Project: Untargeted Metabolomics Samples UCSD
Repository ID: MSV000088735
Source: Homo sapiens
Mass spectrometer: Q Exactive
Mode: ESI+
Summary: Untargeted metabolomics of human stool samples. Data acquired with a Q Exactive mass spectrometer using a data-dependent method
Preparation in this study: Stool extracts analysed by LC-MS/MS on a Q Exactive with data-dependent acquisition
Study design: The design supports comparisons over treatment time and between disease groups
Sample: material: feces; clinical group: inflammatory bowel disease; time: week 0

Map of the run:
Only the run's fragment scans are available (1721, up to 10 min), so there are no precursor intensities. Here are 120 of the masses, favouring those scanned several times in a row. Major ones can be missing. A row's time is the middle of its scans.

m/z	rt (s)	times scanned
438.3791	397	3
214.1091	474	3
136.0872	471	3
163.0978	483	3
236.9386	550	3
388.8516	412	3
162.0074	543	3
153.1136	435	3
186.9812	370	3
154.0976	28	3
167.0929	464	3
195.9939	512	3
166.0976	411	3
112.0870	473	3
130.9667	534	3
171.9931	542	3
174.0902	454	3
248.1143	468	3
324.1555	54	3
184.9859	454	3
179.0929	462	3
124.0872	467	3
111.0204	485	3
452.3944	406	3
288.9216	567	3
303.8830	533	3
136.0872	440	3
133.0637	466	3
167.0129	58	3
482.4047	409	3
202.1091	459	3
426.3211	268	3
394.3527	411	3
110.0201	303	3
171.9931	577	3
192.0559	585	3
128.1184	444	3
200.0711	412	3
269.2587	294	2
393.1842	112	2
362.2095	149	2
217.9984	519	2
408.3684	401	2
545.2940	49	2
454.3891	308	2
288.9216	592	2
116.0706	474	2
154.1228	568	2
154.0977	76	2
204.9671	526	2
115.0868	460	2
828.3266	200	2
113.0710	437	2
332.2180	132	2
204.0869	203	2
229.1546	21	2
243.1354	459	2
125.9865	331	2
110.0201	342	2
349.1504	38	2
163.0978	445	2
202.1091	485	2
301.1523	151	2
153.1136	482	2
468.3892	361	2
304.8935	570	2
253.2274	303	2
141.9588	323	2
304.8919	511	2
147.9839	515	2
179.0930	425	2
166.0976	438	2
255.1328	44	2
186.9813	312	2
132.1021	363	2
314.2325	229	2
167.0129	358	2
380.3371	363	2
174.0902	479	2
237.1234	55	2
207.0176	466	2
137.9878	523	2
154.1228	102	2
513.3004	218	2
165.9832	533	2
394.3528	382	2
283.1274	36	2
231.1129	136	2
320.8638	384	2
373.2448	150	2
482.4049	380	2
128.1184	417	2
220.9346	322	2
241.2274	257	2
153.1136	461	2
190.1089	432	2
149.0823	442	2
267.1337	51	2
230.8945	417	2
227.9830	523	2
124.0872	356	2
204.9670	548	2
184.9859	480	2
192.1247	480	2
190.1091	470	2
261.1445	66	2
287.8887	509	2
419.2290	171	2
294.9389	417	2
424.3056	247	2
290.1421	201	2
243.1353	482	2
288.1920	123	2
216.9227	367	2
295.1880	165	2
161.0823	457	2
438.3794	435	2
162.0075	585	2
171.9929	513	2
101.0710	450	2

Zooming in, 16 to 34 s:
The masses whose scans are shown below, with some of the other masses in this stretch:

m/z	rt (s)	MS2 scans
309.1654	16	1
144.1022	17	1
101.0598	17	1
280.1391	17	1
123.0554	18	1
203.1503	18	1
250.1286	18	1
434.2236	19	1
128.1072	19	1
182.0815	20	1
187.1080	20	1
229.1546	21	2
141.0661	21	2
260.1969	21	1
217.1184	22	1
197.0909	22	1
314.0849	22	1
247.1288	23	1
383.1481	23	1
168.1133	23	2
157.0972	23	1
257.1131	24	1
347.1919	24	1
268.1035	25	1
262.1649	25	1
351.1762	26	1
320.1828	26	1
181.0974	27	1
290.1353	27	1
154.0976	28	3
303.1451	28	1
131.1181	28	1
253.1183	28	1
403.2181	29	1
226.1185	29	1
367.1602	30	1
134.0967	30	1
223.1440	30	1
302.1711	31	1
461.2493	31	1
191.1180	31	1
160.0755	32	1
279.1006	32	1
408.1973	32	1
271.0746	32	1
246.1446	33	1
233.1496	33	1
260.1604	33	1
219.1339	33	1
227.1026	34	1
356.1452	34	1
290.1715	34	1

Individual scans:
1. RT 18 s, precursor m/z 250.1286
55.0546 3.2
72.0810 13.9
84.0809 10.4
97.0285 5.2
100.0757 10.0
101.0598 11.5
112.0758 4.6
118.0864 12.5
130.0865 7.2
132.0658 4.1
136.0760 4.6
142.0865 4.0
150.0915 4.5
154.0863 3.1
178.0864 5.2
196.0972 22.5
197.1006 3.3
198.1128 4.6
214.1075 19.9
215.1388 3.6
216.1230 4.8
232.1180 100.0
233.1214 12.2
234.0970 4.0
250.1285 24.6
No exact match. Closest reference: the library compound, CC(CO)NC(C=O)C(O)C(O)C(O)CO ([M+H]+ 238.1285), shifted by +12.0000 (+C). Likely C10H19NO6, observed as [M+H]+. The link is tentative.
Peak formulas, by exact mass: 84.0809: C5H10N+ | 97.0285: C5H5O2+ | 100.0757: C5H10NO+ | 112.0758: C6H10NO+ | 118.0864: C5H12NO2+ | 130.0865: C6H12NO2+ | 136.0760: C8H10NO+ | 142.0865: C7H12NO2+ | 150.0915: C9H12NO+ | 154.0863: C8H12NO2+ | 178.0864: C10H12NO2+ | 196.0972: C10H14NO3+ (3 H2O lost) | 214.1075: C10H16NO4+ (2 H2O lost) | 232.1180: C10H18NO5+ (H2O lost) | 250.1285: C10H20NO6+ precursor

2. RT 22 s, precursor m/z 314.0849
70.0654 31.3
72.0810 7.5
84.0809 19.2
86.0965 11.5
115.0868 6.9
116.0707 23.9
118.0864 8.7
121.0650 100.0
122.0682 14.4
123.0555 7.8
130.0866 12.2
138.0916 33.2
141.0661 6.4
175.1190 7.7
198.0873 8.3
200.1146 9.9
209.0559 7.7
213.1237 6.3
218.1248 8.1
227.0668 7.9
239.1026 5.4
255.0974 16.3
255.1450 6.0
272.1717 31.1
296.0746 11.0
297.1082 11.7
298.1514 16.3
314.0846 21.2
Ion formula probably C11H17NNaO8+. Another ion of the same compound would help confirm this. Estimated probability 0.79.
Peak formulas, by exact mass: 70.0654: C4H8N+ | 72.0810: C4H10N+ | 84.0809: C5H10N+ | 86.0965: C5H12N+ | 116.0707: C5H10NO2+ | 118.0864: C5H12NO2+ | 121.0650: C8H9O+ | 130.0866: C6H12NO2+ | 138.0916: C8H12NO+ | 296.0746: C11H15NNaO7+ (H2O lost) | 314.0846: C11H17NNaO8+ precursor

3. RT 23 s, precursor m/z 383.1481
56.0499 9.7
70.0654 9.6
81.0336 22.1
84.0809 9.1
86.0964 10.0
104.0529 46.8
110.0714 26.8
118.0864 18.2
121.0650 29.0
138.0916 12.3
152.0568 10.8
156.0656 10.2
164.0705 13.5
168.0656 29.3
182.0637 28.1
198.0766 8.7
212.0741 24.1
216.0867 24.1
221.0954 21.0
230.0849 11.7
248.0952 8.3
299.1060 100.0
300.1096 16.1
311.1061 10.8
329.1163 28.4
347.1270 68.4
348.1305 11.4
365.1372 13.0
Likely formula C14H26N2O8S ([M+H]+, ion C14H27N2O8S+). Estimated probability 0.92. Likely class: Carboxylic acids and derivatives.
Peak formulas, by exact mass: 56.0499: C3H6N+ | 70.0654: C4H8N+ | 81.0336: C5H5O+ | 84.0809: C5H10N+ | 86.0964: C5H12N+ | 104.0529: C4H10NS+ | 118.0864: C5H12NO2+ | 121.0650: C8H9O+ | 138.0916: C8H12NO+ | 156.0656: C7H10NO3+ | 164.0705: C9H10NO2+ | 168.0656: C8H10NO3+ | 182.0637: C9H12NOS+ | 198.0766: C9H12NO4+ | 216.0867: C9H14NO5+ | 221.0954: C8H17N2O3S+ | 230.0849: C10H16NO3S+ | 248.0952: C10H18NO4S+ | 299.1060: C13H19N2O4S+ | 311.1061: C14H19N2O4S+ | 329.1163: C14H21N2O5S+ (3 H2O lost) | 347.1270: C14H23N2O6S+ (2 H2O lost) | 365.1372: C14H25N2O7S+ (H2O lost)
Possible structures for C14H26N2O8S [M+H]+ (probability): CSCCC(NCC(=O)C(O)C(O)C(O)CO)C(=O)NC(C)C(=O)O (in silico), p=0.09 | CSCCC(NC(=O)C(C)NCC(=O)C(O)C(O)C(O)CO)C(=O)O (in silico), p=0.03 | not listed, p=0.88

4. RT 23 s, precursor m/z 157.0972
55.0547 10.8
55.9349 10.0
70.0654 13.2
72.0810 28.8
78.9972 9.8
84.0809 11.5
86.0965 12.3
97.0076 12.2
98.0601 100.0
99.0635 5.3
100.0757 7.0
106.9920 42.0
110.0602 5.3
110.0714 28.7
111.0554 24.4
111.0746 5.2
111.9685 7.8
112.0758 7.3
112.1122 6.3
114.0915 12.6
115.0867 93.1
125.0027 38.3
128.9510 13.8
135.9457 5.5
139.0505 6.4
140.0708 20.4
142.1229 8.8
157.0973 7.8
Ion formula probably C7H13N2O2+. Estimated probability 0.89.
Peak formulas, by exact mass: 55.0547: C4H7+ | 70.0654: C4H8N+ (C3H5NO2 lost) | 72.0810: C4H10N+ (C3H3NO2 lost) | 84.0809: C5H10N+ (C2H3NO2 lost) | 86.0965: C5H12N+ (C2HNO2 lost) | 98.0601: C5H8NO+ (C2H5NO lost) | 100.0757: C5H10NO+ (C2H3NO lost) | 110.0602: C6H8NO+ (CH5NO lost) | 111.0554: C5H7N2O+ (C2H6O lost) | 112.0758: C6H10NO+ (CH3NO lost) | 114.0915: C6H12NO+ (HNCO lost) | 115.0867: C5H11N2O+ (C2H2O lost) | 140.0708: C7H10NO2+ (NH3 lost) | 157.0973: C7H13N2O2+ precursor

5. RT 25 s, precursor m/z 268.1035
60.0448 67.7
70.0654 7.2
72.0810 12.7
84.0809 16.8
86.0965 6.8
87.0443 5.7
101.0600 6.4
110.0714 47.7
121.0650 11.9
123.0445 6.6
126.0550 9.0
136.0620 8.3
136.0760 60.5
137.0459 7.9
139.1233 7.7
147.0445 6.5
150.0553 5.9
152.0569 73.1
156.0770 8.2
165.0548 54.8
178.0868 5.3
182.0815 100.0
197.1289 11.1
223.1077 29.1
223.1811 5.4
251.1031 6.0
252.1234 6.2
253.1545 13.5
Likely formula C10H13N5O4 ([M+H]+, ion C10H14N5O4+). Estimated probability 0.94. Likely class: Purine nucleosides.
Peak formulas, by exact mass: 60.0448: C2H6NO+ | 70.0654: C4H8N+ | 72.0810: C4H10N+ | 84.0809: C5H10N+ | 87.0443: C4H7O2+ | 101.0600: C5H9O2+ | 110.0714: C5H8N3+ | 123.0445: C7H7O2+ | 126.0550: C6H8NO2+ | 136.0620: C5H6N5+ | 136.0760: C8H10NO+ | 137.0459: C5H5N4O+ | 150.0553: C8H8NO2+ | 152.0569: C5H6N5O+ | 156.0770: C6H10N3O2+
Possible structures for C10H13N5O4 [M+H]+ (probability): 2'-Deoxyguanosine, N=c1nc(O)c2ncn(C3CC(O)C(CO)O3)c2[nH]1, p=0.20 | Nc1nc2nn(C3CC(O)C(CO)O3)cc2c(=O)[nH]1, p=0.06 | O=c1[nH]c(NC2CC(O)C(CO)O2)nc2nc[nH]c12, p=0.05 | not listed, p=0.69

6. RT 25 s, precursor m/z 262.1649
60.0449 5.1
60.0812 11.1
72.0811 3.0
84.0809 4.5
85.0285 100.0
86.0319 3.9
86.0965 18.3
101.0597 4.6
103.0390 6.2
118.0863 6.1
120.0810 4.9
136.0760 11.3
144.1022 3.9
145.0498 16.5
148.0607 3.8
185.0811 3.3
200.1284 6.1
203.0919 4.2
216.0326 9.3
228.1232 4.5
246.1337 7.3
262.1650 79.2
Fragments are those of a acylcarnitine. Mass fits CAR 5:0;O, C12H23NO5, as [M+H]+.
Peak formulas, by exact mass: 60.0449: C2H6NO+ | 60.0812: C3H10N+ | 84.0809: C5H10N+ | 85.0285: C4H5O2+ | 86.0965: C5H12N+ | 101.0597: C5H9O2+ | 103.0390: C4H7O3+ | 118.0863: C5H12NO2+ | 120.0810: C8H10N+ | 136.0760: C8H10NO+ | 145.0498: C6H9O4+ | 200.1284: C10H18NO3+ (C2H6O2 lost) | 203.0919: C9H15O5+ (C3H9N lost) | 228.1232: C11H18NO4+ | 246.1337: C11H20NO5+ (CH4 lost) | 262.1650: C12H24NO5+ precursor

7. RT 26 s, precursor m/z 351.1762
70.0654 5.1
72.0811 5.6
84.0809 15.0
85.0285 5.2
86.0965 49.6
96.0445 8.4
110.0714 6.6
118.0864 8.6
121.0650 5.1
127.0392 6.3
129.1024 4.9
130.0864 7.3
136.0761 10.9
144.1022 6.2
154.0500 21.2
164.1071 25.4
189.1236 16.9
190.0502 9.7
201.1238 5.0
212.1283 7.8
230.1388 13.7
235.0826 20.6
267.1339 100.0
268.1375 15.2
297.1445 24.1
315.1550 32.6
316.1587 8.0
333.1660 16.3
Likely formula C14H26N2O8 ([M+H]+, ion C14H27N2O8+). Estimated probability 0.95. Likely class: Carboxylic acids and derivatives.
Peak formulas, by exact mass: 70.0654: C4H8N+ | 72.0811: C4H10N+ | 84.0809: C5H10N+ | 85.0285: C4H5O2+ | 86.0965: C5H12N+ | 96.0445: C5H6NO+ | 118.0864: C5H12NO2+ | 121.0650: C8H9O+ | 127.0392: C6H7O3+ | 129.1024: C6H13N2O+ | 130.0864: C6H12NO2+ | 136.0761: C8H10NO+ | 144.1022: C7H14NO2+ | 154.0500: C7H8NO3+ | 164.1071: C10H14NO+ | 189.1236: C8H17N2O3+ | 190.0502: C10H8NO3+ | 201.1238: C9H17N2O3+ | 212.1283: C11H18NO3+ | 230.1388: C11H20NO4+ | 267.1339: C13H19N2O4+ | 297.1445: C14H21N2O5+ (3 H2O lost) | 315.1550: C14H23N2O6+ (2 H2O lost) | 333.1660: C14H25N2O7+ (H2O lost)
Possible structures for C14H26N2O8 [M+H]+ (probability): CC(C)CC(NCC(=O)C(O)C(O)C(O)CO)C(=O)NCC(=O)O (in silico), p=0.10 | CC(C)CC(NC(C=O)C(O)C(O)C(O)CO)C(=O)NCC(=O)O (in silico), p=0.03 | not listed, p=0.87

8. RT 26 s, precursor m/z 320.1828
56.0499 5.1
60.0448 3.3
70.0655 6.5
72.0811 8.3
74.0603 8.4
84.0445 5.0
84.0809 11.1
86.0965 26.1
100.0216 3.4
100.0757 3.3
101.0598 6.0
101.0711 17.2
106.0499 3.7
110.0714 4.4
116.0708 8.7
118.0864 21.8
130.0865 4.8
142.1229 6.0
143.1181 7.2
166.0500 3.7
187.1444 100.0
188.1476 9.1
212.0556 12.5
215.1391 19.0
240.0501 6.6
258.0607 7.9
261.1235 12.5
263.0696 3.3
Likely formula C13H25N3O6 ([M+H]+, ion C13H26N3O6+). Estimated probability 0.94. Likely class: Polypeptides.
Peak formulas, by exact mass: 56.0499: C3H6N+ | 70.0655: C4H8N+ | 72.0811: C4H10N+ | 74.0603: C3H8NO+ | 84.0445: C4H6NO+ | 84.0809: C5H10N+ | 86.0965: C5H12N+ | 101.0598: C5H9O2+ | 101.0711: C4H9N2O+ | 110.0714: C5H8N3+ | 116.0708: C5H10NO2+ | 118.0864: C5H12NO2+ | 130.0865: C6H12NO2+ | 142.1229: C8H16NO+ | 143.1181: C7H15N2O+ | 187.1444: C9H19N2O2+ | 215.1391: C10H19N2O3+
Possible structures for C13H25N3O6 [M+H]+ (probability): Thr-Leu-Ser, CC(C)CC(NC(=O)C(N)C(C)O)C(=O)NC(CO)C(=O)O, p=0.06 | Thr-Ile-Ser, CCC(C)C(NC(=O)C(N)C(C)O)C(=O)NC(CO)C(=O)O, p=0.04 | not listed, p=0.90

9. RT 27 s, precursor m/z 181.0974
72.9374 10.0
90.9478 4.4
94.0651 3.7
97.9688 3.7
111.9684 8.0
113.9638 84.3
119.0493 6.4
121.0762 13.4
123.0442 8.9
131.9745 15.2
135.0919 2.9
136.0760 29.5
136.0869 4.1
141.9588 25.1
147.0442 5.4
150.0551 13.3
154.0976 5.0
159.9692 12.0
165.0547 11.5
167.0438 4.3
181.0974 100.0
Ion formula probably C9H13N2O2+.

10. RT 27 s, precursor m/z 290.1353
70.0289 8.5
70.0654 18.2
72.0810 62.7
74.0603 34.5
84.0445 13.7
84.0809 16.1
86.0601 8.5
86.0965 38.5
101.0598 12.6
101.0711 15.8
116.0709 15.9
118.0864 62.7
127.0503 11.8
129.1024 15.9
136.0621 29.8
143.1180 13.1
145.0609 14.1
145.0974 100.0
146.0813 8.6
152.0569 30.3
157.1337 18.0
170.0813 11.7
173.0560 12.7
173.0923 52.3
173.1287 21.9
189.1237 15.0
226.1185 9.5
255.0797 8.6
Likely formula C11H19N3O6 ([M+H]+, ion C11H20N3O6+). Estimated probability 0.95.
Peak formulas, by exact mass: 70.0289: C3H4NO+ | 70.0654: C4H8N+ | 72.0810: C4H10N+ | 74.0603: C3H8NO+ | 84.0445: C4H6NO+ | 84.0809: C5H10N+ | 86.0601: C4H8NO+ | 86.0965: C5H12N+ | 101.0598: C5H9O2+ | 101.0711: C4H9N2O+ | 116.0709: C5H10NO2+ | 118.0864: C5H12NO2+ | 127.0503: C5H7N2O2+ | 129.1024: C6H13N2O+ | 143.1180: C7H15N2O+ | 145.0609: C5H9N2O3+ | 145.0974: C6H13N2O2+ | 146.0813: C6H12NO3+ | 157.1337: C8H17N2O+ | 170.0813: C8H12NO3+ | 173.0560: C6H9N2O4+ | 173.0923: C7H13N2O3+ | 173.1287: C8H17N2O2+ | 189.1237: C8H17N2O3+ | 226.1185: C10H16N3O3+ (CH2O2 + H2O lost)

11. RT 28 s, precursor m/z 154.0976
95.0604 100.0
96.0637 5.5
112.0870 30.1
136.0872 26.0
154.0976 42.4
Likely N-Acetylhistamine, CC(=O)NCCc1c[nH]cn1 (C7H11N3O, [M+H]+). Estimated probability 0.88.
Peak formulas, by exact mass: 95.0604: C5H7N2+ from *CCc1c[nH]cn1 | 112.0870: C5H10N3+ (C2H2O lost) | 136.0872: C7H10N3+ (H2O lost) | 154.0976: C7H12N3O+ precursor
Possible structures for C7H11N3O [M+H]+ (probability): N-Acetylhistamine, CC(=O)NCCc1c[nH]cn1, p=0.88 | not listed, p=0.12

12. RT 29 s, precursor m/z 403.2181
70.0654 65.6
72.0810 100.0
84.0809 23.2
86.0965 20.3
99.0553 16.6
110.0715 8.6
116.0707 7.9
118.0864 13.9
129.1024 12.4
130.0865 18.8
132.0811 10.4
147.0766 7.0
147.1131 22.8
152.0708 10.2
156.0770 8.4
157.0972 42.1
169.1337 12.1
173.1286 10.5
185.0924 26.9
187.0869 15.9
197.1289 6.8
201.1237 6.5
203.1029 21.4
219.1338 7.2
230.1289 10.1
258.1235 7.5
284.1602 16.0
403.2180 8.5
Likely formula C17H30N4O7 ([M+H]+, ion C17H31N4O7+). Estimated probability 0.86.
Peak formulas, by exact mass: 70.0654: C4H8N+ | 72.0810: C4H10N+ | 84.0809: C5H10N+ | 86.0965: C5H12N+ | 99.0553: C4H7N2O+ | 110.0715: C5H8N3+ | 116.0707: C5H10NO2+ | 118.0864: C5H12NO2+ | 129.1024: C6H13N2O+ | 130.0865: C6H12NO2+ | 132.0811: C9H10N+ | 147.0766: C5H11N2O3+ | 147.1131: C6H15N2O2+ | 152.0708: C8H10NO2+ | 156.0770: C6H10N3O2+ | 157.0972: C7H13N2O2+ | 169.1337: C9H17N2O+ | 173.1286: C8H17N2O2+ | 185.0924: C8H13N2O3+ | 187.0869: C11H11N2O+ | 197.1289: C10H17N2O2+ | 201.1237: C9H17N2O3+ | 203.1029: C8H15N2O4+ | 219.1338: C9H19N2O4+ | 258.1235: C14H16N3O2+ | 284.1602: C13H22N3O4+ | 403.2180: C17H31N4O7+ precursor
Possible structures for C17H30N4O7 [M+H]+ (probability): CC(C)C(NC(=O)C1CCCN1C(=O)C(N)CO)C(=O)NC(C(=O)O)C(C)O (in silico), p=0.13 | not listed, p=0.87

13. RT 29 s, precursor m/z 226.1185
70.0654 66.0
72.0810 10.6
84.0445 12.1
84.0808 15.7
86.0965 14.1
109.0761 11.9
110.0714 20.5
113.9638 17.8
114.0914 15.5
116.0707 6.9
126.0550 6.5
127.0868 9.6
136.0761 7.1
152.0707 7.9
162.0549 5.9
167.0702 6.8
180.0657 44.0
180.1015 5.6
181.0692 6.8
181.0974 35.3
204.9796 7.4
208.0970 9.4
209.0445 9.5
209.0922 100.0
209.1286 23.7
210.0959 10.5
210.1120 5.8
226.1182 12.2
The ion is C10H16N3O3+. Estimated probability 1.00. Likely class: Carboxylic acids and derivatives. Possibly formed in the source.
Peak formulas, by exact mass: 70.0654: C4H8N+ | 72.0810: C4H10N+ | 84.0445: C4H6NO+ | 84.0808: C5H10N+ | 86.0965: C5H12N+ | 109.0761: C6H9N2+ | 110.0714: C5H8N3+ | 114.0914: C6H12NO+ | 116.0707: C5H10NO2+ | 126.0550: C6H8NO2+ | 127.0868: C6H11N2O+ (C4H5NO2 lost) | 136.0761: C8H10NO+ (C2H6N2O2 lost) | 152.0707: C8H10NO2+ (C2H6N2O lost) | 162.0549: C9H8NO2+ | 167.0702: C9H11O3+ (CH5N3 lost) | 180.0657: C9H10NO3+ (CH6N2 lost) | 181.0974: C9H13N2O2+ (CH3NO lost) | 209.0922: C10H13N2O3+ (NH3 lost) | 226.1182: C10H16N3O3+ precursor

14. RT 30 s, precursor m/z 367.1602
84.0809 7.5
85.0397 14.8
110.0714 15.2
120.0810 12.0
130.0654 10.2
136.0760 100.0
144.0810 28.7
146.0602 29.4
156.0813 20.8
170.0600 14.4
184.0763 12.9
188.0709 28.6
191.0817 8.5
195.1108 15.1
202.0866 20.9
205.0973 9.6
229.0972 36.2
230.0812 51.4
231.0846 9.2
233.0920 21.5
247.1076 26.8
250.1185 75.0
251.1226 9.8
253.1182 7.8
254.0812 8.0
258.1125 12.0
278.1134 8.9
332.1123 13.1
Likely formula C16H22N4O6 ([M+H]+, ion C16H23N4O6+). A better scan would help confirm this. Estimated probability 0.75.
Peak formulas, by exact mass: 84.0809: C5H10N+ | 85.0397: C3H5N2O+ | 110.0714: C5H8N3+ | 120.0810: C8H10N+ | 130.0654: C9H8N+ | 136.0760: C8H10NO+ | 144.0810: C10H10N+ | 146.0602: C9H8NO+ | 156.0813: C11H10N+ | 170.0600: C11H8NO+ | 184.0763: C12H10NO+ | 188.0709: C11H10NO2+ | 191.0817: C10H11N2O2+ | 202.0866: C12H12NO2+ | 205.0973: C11H13N2O2+ | 229.0972: C13H13N2O2+ | 230.0812: C13H12NO3+ | 233.0920: C12H13N2O3+ | 247.1076: C13H15N2O3+ | 250.1185: C12H16N3O3+ | 253.1182: C12H17N2O4+ | 254.0812: C15H12NO3+ | 258.1125: C15H16NO3+ | 278.1134: C13H16N3O4+ (C3H7NO2 lost)
Possible structures for C16H22N4O6 [M+H]+ (probability): Ser-Phe-Asn, NC(=O)CC(NC(=O)C(Cc1ccccc1)NC(=O)C(N)CO)C(=O)O, p=0.39 | not listed, p=0.61

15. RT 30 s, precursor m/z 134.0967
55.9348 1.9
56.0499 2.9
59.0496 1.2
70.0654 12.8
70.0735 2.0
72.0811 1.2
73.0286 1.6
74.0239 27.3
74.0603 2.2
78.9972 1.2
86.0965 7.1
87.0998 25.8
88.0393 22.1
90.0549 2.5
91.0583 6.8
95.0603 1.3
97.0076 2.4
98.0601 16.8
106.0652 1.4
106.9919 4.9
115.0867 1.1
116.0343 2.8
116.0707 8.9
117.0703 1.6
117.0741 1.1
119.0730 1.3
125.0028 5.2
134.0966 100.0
The ion is C9H12N+. Possibly formed in the source.

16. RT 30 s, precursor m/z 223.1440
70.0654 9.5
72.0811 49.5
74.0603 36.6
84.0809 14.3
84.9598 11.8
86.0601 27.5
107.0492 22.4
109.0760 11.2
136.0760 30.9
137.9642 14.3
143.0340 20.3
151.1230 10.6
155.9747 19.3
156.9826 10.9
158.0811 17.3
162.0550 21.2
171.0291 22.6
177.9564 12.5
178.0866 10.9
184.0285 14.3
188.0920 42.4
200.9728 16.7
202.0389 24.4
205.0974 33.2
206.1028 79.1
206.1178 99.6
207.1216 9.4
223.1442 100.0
Ion formula probably C12H19N2O2+.

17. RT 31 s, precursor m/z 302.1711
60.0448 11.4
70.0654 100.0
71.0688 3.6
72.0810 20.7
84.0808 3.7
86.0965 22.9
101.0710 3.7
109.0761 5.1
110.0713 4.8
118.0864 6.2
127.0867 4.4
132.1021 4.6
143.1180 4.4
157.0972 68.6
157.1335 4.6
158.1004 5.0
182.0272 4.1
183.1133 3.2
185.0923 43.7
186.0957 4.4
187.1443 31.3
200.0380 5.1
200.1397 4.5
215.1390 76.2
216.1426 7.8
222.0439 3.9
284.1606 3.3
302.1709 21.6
Appears at about the same time as scan 8, and the two masses fit one molecule, C13H25N3O6, as [M+H]+ there and [M+H-H2O]+ here. Without that clue: Likely Ser-Pro-Val, CC(C)C(NC(=O)C1CCCN1C(=O)C(N)CO)C(=O)O or a close isomer (C13H23N3O5, [M+H]+). Estimated probability 0.70.
Peak formulas, by exact mass: 60.0448: C2H6NO+ | 70.0654: C4H8N+ | 72.0810: C4H10N+ | 86.0965: C5H12N+ | 109.0761: C6H9N2+ | 110.0713: C5H8N3+ | 118.0864: C5H12NO2+ | 127.0867: C6H11N2O+ | 132.1021: C6H14NO2+ | 143.1180: C7H15N2O+ | 157.0972: C7H13N2O2+ | 157.1335: C8H17N2O+ | 185.0923: C8H13N2O3+ | 187.1443: C9H19N2O2+ | 200.1397: C9H18N3O2+ | 215.1390: C10H19N2O3+ (C3H5NO2 lost) | 302.1709: C13H24N3O5+ precursor

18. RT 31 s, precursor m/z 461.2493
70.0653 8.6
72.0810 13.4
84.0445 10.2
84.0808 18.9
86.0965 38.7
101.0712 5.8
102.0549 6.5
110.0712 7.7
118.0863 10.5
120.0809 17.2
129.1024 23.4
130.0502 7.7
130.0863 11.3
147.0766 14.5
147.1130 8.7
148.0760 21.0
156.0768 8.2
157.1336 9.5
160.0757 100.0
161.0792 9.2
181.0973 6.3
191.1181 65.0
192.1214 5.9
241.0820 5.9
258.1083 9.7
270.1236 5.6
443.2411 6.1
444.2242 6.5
Ion formula probably C21H37N2O9+. Estimated probability 0.53.
Peak formulas, by exact mass: 70.0653: C4H8N+ | 72.0810: C4H10N+ | 84.0445: C4H6NO+ | 84.0808: C5H10N+ | 86.0965: C5H12N+ | 101.0712: C4H9N2O+ | 102.0549: C4H8NO2+ | 118.0863: C5H12NO2+ | 120.0809: C8H10N+ | 129.1024: C6H13N2O+ | 130.0502: C5H8NO3+ | 130.0863: C6H12NO2+ | 147.0766: C5H11N2O3+ | 147.1130: C6H15N2O2+ | 148.0760: C9H10NO+ | 157.1336: C8H17N2O+ | 160.0757: C10H10NO+ | 181.0973: C9H13N2O2+ | 191.1181: C11H15N2O+ | 241.0820: C10H13N2O5+ | 444.2242: C21H34NO9+ (NH3 lost)

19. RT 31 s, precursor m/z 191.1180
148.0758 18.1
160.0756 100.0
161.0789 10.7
Likely N-Methylserotonin, CNCCc1c[nH]c2ccc(O)cc12 (C11H14N2O, [M+H]+). Estimated probability 0.78. Likely class: Indoles and derivatives.
Peak formulas, by exact mass: 148.0758: C9H10NO+ (C2H5N lost) | 160.0756: C10H10NO+ (CH5N lost)
Possible structures for C11H14N2O [M+H]+ (probability): N-Methylserotonin, CNCCc1c[nH]c2ccc(O)cc12, p=0.78 | not listed, p=0.22

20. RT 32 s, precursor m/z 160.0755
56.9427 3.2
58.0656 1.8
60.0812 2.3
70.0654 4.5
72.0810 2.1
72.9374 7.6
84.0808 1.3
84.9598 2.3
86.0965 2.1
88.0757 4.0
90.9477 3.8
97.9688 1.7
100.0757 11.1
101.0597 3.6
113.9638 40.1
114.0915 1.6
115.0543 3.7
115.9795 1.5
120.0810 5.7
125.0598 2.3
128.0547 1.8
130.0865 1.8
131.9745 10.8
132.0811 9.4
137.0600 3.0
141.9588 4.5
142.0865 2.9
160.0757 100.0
The ion is C10H10NO+. A better scan would help confirm this.

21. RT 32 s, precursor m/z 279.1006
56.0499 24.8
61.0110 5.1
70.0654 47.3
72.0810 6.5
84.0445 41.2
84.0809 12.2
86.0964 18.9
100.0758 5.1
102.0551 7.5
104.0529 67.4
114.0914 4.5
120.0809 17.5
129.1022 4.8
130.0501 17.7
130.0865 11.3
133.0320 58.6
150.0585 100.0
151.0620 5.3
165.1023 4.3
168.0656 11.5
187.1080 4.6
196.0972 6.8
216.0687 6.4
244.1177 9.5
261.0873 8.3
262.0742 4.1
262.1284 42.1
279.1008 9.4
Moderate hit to gamma-Glutamylmethionine, CSCCC(NC(=O)CCC(N)C(=O)O)C(=O)O; C10H18N2O5S as [M+H]+. The formula is firmer than the structure. Compound class: Carboxylic acids and derivatives.
Peak formulas, by exact mass: 56.0499: C3H6N+ | 61.0110: C2H5S+ | 84.0445: C4H6NO+ | 102.0551: C4H8NO2+ | 104.0529: C4H10NS+ | 130.0501: C5H8NO3+ | 133.0320: C5H9O2S+ | 150.0585: C5H12NO2S+ | 168.0656: C8H10NO3+ | 216.0687: C9H14NO3S+ (CH5NO2 lost) | 262.0742: C10H16NO5S+ (NH3 lost) | 279.1008: C10H19N2O5S+ precursor

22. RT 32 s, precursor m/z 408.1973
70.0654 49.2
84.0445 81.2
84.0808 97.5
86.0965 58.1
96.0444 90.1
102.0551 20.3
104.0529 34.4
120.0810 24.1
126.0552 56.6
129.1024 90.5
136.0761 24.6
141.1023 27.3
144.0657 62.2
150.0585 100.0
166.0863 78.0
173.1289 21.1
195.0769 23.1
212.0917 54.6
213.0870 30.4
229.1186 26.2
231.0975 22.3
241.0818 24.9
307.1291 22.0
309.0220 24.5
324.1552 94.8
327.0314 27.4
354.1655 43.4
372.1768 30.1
Likely formula C16H29N3O9 ([M+H]+, ion C16H30N3O9+). Estimated probability 0.89.
Peak formulas, by exact mass: 70.0654: C4H8N+ | 84.0445: C4H6NO+ | 84.0808: C5H10N+ | 86.0965: C5H12N+ | 96.0444: C5H6NO+ | 102.0551: C4H8NO2+ | 120.0810: C8H10N+ | 126.0552: C6H8NO2+ | 129.1024: C6H13N2O+ | 136.0761: C8H10NO+ | 141.1023: C7H13N2O+ | 144.0657: C6H10NO3+ | 166.0863: C9H12NO2+ | 173.1289: C8H17N2O2+ | 195.0769: C9H11N2O3+ | 212.0917: C10H14NO4+ | 213.0870: C9H13N2O4+ | 229.1186: C10H17N2O4+ | 231.0975: C9H15N2O5+ | 307.1291: C15H19N2O5+ | 324.1552: C15H22N3O5+ | 354.1655: C16H24N3O6+ (3 H2O lost) | 372.1768: C16H26N3O7+ (2 H2O lost)

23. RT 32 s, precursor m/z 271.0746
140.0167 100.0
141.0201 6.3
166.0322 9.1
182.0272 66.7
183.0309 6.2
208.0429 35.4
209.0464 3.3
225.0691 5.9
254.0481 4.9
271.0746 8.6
Likely 3-(Cystein-S-yl)paracetamol, CC(=O)Nc1ccc(O)c(SCC(N)C(=O)O)c1 (C11H14N2O4S, [M+H]+). Estimated probability 0.76. Likely class: Carboxylic acids and derivatives.
Peak formulas, by exact mass: 140.0167: C6H6NOS+ | 166.0322: C8H8NOS+ | 182.0272: C8H8NO2S+ from *Sc1cc(NC(C)=O)ccc1O | 208.0429: C10H10NO2S+ (CH5NO2 lost) | 225.0691: C10H13N2O2S+ (CH2O2 lost) | 254.0481: C11H12NO4S+ (NH3 lost) | 271.0746: C11H15N2O4S+ precursor
Possible structures for C11H14N2O4S [M+H]+ (probability): 3-(Cystein-S-yl)paracetamol, CC(=O)Nc1ccc(O)c(SCC(N)C(=O)O)c1, p=0.76 | not listed, p=0.24

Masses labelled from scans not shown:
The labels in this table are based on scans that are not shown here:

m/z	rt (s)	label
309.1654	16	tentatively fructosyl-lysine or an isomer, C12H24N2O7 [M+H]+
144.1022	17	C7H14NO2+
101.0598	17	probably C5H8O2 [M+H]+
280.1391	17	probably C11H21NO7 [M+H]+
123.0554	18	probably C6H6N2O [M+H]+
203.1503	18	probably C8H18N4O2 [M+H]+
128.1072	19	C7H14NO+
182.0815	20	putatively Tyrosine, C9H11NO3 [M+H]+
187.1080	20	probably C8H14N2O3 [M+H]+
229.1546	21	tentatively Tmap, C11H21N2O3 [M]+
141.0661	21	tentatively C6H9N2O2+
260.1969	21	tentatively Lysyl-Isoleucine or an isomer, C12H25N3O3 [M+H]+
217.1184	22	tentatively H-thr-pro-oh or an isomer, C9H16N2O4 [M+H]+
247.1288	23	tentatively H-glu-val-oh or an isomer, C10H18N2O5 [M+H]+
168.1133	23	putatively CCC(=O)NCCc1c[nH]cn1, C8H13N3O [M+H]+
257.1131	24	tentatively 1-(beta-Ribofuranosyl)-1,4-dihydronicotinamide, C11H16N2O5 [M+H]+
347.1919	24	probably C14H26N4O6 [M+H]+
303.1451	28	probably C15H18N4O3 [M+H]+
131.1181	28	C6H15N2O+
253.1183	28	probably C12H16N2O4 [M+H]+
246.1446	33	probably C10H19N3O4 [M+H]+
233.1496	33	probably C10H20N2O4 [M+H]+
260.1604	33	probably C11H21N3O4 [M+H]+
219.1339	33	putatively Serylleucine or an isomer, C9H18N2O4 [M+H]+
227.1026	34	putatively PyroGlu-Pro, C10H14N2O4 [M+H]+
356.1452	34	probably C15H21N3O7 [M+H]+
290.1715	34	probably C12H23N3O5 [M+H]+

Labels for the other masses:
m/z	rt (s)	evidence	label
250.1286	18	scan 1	probably C10H19NO6 [M+H]+
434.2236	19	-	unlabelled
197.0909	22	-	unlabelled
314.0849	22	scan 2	tentatively C11H17NNaO8+
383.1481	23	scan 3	probably C14H26N2O8S [M+H]+
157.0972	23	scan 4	tentatively C7H13N2O2+
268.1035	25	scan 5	probably C10H13N5O4 [M+H]+
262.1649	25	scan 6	CAR 5:0;O, C12H23NO5 [M+H]+
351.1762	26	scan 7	probably C14H26N2O8 [M+H]+
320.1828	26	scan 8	probably C13H25N3O6 [M+H]+
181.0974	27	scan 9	tentatively C9H13N2O2+
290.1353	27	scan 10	probably C11H19N3O6 [M+H]+
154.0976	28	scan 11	likely N-Acetylhistamine, C7H11N3O [M+H]+
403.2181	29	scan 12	probably C17H30N4O7 [M+H]+
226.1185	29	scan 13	C10H16N3O3+
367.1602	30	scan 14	probably C16H22N4O6 [M+H]+
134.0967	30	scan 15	probably C9H12N+
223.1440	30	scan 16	tentatively C12H19N2O2+
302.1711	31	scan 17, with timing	likely Ser-Pro-Val or an isomer, C13H23N3O5 [M+H]+, though it may just be [M+H-H2O]+ of the molecule that gives 320.1828 (C13H25N3O6)
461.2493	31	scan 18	tentatively C21H37N2O9+
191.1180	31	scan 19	likely N-Methylserotonin, C11H14N2O [M+H]+
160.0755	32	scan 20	probably C10H10NO+
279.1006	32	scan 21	tentatively gamma-Glutamylmethionine or an isomer, C10H18N2O5S [M+H]+
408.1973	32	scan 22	probably C16H29N3O9 [M+H]+
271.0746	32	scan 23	likely 3-(Cystein-S-yl)paracetamol, C11H14N2O4S [M+H]+